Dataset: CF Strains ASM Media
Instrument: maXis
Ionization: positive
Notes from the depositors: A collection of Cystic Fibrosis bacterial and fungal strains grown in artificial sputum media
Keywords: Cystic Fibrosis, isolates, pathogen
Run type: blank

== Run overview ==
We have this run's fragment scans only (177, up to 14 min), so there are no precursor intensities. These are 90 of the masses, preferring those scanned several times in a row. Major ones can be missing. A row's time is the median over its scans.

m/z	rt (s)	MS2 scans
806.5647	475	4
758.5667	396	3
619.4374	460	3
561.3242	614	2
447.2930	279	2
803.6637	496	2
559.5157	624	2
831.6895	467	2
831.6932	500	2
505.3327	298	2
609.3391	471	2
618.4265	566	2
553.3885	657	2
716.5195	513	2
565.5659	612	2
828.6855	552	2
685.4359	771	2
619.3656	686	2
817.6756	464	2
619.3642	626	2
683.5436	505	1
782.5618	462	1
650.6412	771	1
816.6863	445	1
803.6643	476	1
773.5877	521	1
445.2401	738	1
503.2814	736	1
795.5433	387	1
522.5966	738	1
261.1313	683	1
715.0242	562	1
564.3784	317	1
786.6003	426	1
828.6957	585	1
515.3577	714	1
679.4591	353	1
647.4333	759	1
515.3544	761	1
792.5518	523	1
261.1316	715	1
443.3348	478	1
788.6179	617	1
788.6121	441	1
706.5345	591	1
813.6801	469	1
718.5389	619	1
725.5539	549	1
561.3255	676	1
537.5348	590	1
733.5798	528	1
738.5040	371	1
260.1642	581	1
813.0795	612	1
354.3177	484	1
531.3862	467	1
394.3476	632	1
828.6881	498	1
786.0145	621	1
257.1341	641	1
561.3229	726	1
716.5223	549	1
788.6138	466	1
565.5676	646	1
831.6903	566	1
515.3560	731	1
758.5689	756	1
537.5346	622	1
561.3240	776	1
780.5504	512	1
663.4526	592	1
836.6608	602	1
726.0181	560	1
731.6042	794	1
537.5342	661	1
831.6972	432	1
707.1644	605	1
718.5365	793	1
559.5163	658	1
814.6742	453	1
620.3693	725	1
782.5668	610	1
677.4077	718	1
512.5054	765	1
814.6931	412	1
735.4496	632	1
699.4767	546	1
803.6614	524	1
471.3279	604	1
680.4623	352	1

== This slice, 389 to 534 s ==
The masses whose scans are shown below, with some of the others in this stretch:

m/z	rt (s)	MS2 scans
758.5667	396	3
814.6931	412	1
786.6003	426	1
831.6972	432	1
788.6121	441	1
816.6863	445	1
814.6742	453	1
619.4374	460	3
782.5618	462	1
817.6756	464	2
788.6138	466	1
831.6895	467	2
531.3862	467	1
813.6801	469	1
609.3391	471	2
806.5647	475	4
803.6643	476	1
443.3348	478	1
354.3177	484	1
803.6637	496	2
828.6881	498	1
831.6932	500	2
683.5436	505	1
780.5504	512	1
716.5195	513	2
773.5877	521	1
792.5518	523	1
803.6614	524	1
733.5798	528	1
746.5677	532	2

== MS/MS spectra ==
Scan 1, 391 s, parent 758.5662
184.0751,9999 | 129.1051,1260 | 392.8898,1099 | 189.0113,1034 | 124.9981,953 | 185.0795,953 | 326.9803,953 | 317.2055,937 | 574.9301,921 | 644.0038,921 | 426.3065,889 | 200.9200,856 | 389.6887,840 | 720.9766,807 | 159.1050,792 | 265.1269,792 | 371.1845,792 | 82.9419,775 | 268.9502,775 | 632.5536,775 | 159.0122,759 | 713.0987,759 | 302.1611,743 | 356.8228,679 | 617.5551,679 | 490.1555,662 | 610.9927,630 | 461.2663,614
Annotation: The ion is C42H81NO8P+.
Peaks: m/z 617.5551 C40H73O4+; m/z 461.2663 C23H42O7P+

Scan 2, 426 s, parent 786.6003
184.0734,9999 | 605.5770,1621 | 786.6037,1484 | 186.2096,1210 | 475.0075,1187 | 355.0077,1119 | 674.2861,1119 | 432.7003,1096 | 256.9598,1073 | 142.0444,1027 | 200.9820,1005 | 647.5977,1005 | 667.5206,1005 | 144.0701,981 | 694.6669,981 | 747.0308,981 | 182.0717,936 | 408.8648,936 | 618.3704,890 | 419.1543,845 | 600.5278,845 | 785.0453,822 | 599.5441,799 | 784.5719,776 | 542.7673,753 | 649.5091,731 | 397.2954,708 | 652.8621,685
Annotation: phosphatidylcholine; PC 36:2; C44H84NO8P; [M+H]+.
Peaks: m/z 786.6037 C44H85NO8P+ (precursor); m/z 667.5206 C43H72O3P+; m/z 647.5977 C42H79O4+; m/z 397.2954 C23H41O5+

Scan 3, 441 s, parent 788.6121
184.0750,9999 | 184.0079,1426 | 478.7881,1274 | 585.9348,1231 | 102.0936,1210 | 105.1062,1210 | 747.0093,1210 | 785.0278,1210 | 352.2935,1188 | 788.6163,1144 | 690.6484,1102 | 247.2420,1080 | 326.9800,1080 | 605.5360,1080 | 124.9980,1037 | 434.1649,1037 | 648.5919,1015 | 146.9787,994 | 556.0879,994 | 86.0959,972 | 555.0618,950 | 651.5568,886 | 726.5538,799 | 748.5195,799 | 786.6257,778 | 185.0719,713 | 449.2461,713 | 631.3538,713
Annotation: C44H87NO8P+; most likely C44H86NO8P as [M+H]+. No structure assigned.

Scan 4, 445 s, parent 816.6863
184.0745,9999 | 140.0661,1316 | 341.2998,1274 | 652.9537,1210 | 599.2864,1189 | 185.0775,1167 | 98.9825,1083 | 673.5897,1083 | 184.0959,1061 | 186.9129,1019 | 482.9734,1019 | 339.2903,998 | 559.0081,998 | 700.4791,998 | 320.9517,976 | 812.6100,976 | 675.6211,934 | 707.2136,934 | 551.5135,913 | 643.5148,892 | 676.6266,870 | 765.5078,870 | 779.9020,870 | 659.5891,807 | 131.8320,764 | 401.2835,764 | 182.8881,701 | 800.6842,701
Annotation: [M+H]+ of PC O-39:1, C47H94NO7P (rule-based lipid annotation).
Peaks: m/z 676.6266 C43H82NO4+; m/z 673.5897 C40H82O5P+; m/z 339.2903 C21H39O3+; m/z 184.0959 C9H14NO3+

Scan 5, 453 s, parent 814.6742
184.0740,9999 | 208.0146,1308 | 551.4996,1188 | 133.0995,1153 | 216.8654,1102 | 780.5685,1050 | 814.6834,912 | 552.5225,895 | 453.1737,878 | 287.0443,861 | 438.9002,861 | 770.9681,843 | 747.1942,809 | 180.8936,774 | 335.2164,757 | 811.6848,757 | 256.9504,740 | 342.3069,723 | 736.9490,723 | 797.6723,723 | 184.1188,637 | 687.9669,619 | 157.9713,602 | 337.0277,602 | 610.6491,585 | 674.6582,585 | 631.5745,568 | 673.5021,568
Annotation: Tentative composition C47H93NO7P+. This ion alone may not settle the call.
Peaks: m/z 674.6582 C41H89NO3P+; m/z 610.6491 C40H84NO2+; m/z 208.0146 C9H7NO3P+

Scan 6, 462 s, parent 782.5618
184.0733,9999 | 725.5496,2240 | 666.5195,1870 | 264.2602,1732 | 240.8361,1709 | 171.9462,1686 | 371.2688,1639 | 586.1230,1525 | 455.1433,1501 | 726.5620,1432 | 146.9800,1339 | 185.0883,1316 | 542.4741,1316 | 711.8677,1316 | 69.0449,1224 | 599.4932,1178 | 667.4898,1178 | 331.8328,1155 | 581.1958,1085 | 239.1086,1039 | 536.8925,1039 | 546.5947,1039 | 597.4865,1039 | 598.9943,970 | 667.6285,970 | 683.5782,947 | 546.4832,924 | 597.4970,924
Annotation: Tentative composition C42H82NNaO8P+. This scan alone may not settle the call.
Peaks: m/z 546.5947 C38H76N+; m/z 239.1086 C16H15O2+

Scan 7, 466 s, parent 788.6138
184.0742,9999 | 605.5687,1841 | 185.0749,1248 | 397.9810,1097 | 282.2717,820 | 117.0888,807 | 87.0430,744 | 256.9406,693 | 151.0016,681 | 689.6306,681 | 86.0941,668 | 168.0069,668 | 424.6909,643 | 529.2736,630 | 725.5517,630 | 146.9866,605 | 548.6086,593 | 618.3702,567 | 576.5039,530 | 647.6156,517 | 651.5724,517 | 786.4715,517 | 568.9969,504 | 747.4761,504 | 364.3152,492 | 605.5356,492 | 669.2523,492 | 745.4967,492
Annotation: Likely the lipid PC 36:1 (C44H86NO8P, [M+H]+).
Peaks: m/z 725.5517 C42H78O7P+; m/z 651.5724 C37H80O6P+; m/z 647.6156 C39H84O4P+; m/z 548.6086 C38H78N+; m/z 87.0430 C4H7O2+

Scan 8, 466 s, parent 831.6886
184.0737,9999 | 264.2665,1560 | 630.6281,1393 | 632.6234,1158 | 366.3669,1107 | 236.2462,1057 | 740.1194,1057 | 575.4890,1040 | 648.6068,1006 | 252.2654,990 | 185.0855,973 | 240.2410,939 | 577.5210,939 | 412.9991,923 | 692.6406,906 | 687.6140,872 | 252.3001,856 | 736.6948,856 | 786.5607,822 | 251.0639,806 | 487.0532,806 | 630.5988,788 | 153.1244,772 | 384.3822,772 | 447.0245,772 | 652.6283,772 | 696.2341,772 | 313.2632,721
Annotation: Tentative composition C47H96N2O7P+. This scan alone may not settle the call.
Peaks: m/z 577.5210 C37H69O4+; m/z 384.3822 C24H50NO2+; m/z 264.2665 C18H34N+

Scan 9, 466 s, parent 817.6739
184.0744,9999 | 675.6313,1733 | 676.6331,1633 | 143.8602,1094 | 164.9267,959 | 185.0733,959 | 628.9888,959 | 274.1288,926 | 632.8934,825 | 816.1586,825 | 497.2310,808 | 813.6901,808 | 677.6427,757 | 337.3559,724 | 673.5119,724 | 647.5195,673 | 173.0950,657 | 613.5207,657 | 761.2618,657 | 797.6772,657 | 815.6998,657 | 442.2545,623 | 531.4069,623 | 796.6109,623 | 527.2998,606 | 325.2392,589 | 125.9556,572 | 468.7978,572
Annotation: A weak lead: PC O-38:2, C46H90NO7P, [M+NH4]+. This scan alone may not settle the call.
Peaks: m/z 676.6331 C40H87NO4P+; m/z 673.5119 C38H74O7P+; m/z 337.3559 C22H45N2+; m/z 173.0950 C12H13O+

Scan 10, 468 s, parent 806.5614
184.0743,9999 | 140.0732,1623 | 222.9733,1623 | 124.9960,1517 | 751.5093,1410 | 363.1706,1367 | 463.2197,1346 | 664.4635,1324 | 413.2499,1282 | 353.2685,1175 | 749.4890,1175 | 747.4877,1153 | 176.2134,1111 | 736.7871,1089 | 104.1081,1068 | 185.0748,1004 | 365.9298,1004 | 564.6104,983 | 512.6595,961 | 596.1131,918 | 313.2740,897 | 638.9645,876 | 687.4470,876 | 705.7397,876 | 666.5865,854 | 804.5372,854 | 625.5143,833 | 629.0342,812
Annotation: Tentative composition C44H82NNaO8P+. This ion alone may not settle the call.
Peaks: m/z 747.4877 C41H73NaO8P+ (C3H9N lost); m/z 664.4635 C36H68NNaO6P+; m/z 564.6104 C38H78NO+; m/z 463.2197 C23H37NaO6P+; m/z 313.2740 C19H37O3+; m/z 104.1081 C5H14NO+

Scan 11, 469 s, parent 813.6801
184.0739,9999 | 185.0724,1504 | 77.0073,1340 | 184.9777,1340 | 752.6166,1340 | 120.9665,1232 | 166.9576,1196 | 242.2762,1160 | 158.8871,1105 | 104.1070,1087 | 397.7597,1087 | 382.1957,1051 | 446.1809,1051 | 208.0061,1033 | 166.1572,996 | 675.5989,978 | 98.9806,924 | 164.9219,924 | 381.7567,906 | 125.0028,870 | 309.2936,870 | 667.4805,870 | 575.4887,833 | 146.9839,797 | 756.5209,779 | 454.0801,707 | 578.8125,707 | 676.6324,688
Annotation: Tentative composition C47H94N2O6P+.
Peaks: m/z 676.6324 C40H87NO4P+; m/z 575.4887 C32H68N2O4P+; m/z 146.9839 C4H4O4P+; m/z 104.1070 C5H14NO+

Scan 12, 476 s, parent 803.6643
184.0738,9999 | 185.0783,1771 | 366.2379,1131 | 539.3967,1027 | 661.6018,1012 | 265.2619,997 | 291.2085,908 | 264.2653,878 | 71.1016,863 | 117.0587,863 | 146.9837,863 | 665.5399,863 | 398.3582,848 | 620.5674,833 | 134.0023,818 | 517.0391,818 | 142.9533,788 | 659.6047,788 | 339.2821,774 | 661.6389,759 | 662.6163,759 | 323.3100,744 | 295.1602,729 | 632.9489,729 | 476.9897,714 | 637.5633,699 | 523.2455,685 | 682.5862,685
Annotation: Likely the lipid SM 40:1;O3 (C45H91N2O7P, [M+H]+).
Peaks: m/z 662.6163 C39H85NO4P+; m/z 366.2379 C17H37NO5P+; m/z 265.2619 C17H33N2+; m/z 146.9837 C4H4O4P+; m/z 142.9533 C4O4P+

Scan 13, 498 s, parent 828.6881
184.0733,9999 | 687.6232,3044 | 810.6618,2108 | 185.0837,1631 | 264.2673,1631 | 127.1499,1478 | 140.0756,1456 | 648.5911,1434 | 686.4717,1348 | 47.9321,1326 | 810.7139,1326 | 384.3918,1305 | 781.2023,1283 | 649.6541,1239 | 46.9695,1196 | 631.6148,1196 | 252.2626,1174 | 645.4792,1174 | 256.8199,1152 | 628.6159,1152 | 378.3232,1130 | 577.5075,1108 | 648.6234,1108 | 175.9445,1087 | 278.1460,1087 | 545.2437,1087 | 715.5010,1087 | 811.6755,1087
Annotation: [M+H]+ of PC O-40:2, C48H94NO7P (rule-based lipid annotation).
Peaks: m/z 649.6541 C43H85O3+; m/z 648.5911 C41H78NO4+; m/z 264.2673 C18H34N+

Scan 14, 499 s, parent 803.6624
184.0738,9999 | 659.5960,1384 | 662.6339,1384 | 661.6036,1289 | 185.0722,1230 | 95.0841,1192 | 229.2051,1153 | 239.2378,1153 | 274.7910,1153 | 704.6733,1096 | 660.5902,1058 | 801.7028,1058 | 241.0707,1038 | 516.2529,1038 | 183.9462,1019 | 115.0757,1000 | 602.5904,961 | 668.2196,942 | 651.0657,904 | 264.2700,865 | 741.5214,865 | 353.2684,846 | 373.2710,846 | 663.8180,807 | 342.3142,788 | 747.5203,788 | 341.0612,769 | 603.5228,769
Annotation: A weak lead: SM 40:1;O3, C45H91N2O7P, [M+H]+.
Peaks: m/z 704.6733 C42H91NO4P+ (C3HNO3 lost); m/z 602.5904 C40H76NO2+; m/z 353.2684 C21H37O4+; m/z 342.3142 C24H40N+; m/z 264.2700 C18H34N+; m/z 239.2378 C16H31O+; m/z 115.0757 C6H11O2+

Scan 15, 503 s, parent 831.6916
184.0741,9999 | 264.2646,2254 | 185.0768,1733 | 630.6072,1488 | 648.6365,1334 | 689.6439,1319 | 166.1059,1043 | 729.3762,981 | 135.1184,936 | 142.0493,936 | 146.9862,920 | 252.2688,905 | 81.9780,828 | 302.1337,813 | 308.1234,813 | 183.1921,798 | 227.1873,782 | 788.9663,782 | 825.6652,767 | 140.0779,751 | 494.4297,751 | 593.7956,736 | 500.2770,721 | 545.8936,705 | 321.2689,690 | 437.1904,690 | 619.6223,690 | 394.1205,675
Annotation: Tentative composition C47H96N2O7P+. This scan alone may not settle the call.
Peaks: m/z 619.6223 C45H79+; m/z 494.4297 C27H61NO4P+; m/z 308.1234 C12H23NO6P+; m/z 252.2688 C17H34N+; m/z 142.0493 C6H8NO3+

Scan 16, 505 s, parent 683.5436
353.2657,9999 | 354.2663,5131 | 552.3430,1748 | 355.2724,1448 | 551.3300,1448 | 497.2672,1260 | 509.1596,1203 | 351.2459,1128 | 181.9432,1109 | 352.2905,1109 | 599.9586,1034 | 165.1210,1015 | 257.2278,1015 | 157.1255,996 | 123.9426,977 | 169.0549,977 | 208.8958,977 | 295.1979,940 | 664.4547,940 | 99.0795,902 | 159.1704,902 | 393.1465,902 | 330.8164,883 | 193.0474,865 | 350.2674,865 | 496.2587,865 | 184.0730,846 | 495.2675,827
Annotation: The ion is C38H76NaO8+. This scan alone may not settle the call. Much of the strong signal is not assigned to this ion.

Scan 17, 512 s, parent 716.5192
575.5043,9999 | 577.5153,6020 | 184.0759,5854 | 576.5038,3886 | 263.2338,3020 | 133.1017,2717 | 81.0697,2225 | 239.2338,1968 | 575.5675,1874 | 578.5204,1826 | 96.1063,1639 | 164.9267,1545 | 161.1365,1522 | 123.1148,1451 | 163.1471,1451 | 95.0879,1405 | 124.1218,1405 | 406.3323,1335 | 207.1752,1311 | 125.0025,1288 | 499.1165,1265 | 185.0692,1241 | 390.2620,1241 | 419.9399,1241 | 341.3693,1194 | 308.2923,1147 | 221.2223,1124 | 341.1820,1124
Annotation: The ion is C39H75NO8P+.
Peaks: m/z 575.5043 C37H67O4+; m/z 406.3323 C25H44NO3+; m/z 390.2620 C23H36NO4+; m/z 308.2923 C20H38NO+; m/z 207.1752 C14H23O+; m/z 163.1471 C12H19+; m/z 133.1017 C10H13+; m/z 81.0697 C6H9+

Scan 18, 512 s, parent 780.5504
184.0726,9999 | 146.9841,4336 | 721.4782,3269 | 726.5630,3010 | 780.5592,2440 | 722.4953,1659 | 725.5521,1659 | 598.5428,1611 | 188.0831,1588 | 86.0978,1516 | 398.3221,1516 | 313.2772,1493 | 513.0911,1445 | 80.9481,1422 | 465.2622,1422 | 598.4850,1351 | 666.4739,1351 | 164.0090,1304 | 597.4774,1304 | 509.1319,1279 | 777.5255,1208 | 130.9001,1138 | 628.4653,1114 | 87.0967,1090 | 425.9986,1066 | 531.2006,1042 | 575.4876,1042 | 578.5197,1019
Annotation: A weak lead: PC 36:4;O, C44H80NO9P, [M+H-H2O]+.
Peaks: m/z 725.5521 C42H78O7P+ (C2HNO lost); m/z 721.4782 C41H70O8P+ (C3H9N lost); m/z 628.4653 C35H67NO6P+; m/z 465.2622 C22H42O8P+; m/z 146.9841 C4H4O4P+; m/z 86.0978 C5H12N+

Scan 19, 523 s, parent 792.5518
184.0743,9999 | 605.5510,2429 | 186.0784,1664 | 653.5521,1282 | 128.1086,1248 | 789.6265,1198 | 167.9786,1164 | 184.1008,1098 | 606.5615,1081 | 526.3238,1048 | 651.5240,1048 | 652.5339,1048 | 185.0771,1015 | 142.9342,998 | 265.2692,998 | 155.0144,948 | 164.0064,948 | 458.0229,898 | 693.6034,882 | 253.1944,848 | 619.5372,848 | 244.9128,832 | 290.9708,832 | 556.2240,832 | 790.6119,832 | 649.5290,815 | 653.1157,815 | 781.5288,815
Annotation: Tentative composition C45H79NO8P+.
Peaks: m/z 653.5521 C43H73O4+; m/z 649.5290 C40H74O4P+; m/z 605.5510 C39H73O4+

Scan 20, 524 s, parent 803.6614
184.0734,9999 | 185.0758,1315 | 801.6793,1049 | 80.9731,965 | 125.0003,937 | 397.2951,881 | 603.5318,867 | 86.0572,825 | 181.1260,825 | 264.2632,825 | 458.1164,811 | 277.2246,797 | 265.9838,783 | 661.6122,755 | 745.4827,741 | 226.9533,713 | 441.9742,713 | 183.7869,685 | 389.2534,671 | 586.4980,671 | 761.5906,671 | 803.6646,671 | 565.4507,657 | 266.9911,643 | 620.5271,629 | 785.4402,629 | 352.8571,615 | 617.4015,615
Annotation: A weak lead: SM 40:0;O4, C45H93N2O8P, [M+H-H2O]+.
Peaks: m/z 803.6646 C45H92N2O7P+ (precursor); m/z 586.4980 C34H69NO4P+; m/z 125.0003 C2H6O4P+; m/z 80.9731 H2O3P+

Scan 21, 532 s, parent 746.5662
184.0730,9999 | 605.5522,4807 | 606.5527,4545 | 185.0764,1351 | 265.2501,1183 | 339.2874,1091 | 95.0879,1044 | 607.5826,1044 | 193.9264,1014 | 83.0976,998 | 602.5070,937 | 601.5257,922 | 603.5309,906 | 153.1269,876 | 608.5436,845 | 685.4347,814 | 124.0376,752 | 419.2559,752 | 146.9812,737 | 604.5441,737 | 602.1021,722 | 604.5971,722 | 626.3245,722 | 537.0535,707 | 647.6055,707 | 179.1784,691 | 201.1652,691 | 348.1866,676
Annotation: The ion is C41H81NO8P+.
Peaks: m/z 605.5522 C39H73O4+; m/z 604.5441 C35H75NO4P+; m/z 419.2559 C21H40O6P+; m/z 339.2874 C21H39O3+; m/z 201.1652 C15H21+; m/z 179.1784 C13H23+; m/z 153.1269 C10H17O+

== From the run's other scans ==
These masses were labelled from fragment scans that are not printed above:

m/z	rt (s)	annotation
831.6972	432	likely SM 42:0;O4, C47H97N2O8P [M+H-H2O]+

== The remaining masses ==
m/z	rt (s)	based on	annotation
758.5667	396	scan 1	C42H81NO8P+
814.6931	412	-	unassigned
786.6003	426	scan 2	PC 36:2, C44H84NO8P [M+H]+
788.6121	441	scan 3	probably C44H86NO8P [M+H]+
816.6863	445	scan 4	PC O-39:1, C47H94NO7P [M+H]+
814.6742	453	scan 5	tentatively C47H93NO7P+
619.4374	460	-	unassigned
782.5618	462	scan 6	tentatively C42H82NNaO8P+
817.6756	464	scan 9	tentatively PC O-38:2, C46H90NO7P [M+NH4]+
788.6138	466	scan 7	likely PC 36:1, C44H86NO8P [M+H]+
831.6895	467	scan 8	tentatively C47H96N2O7P+
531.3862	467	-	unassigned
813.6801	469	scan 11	tentatively C47H94N2O6P+
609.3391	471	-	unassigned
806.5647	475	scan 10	tentatively C44H82NNaO8P+
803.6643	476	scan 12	likely SM 40:1;O3, C45H91N2O7P [M+H]+
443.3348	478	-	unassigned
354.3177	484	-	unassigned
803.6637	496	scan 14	tentatively SM 40:1;O3, C45H91N2O7P [M+H]+
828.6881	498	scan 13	PC O-40:2, C48H94NO7P [M+H]+
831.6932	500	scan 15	tentatively C47H96N2O7P+
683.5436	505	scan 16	probably C38H76NaO8+ (the spectrum may be mixed)
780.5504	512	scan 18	tentatively PC 36:4;O, C44H80NO9P [M+H-H2O]+
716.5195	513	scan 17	C39H75NO8P+
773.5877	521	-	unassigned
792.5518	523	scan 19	tentatively C45H79NO8P+
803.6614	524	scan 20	tentatively SM 40:0;O4, C45H93N2O8P [M+H-H2O]+
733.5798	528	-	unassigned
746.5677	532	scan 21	C41H81NO8P+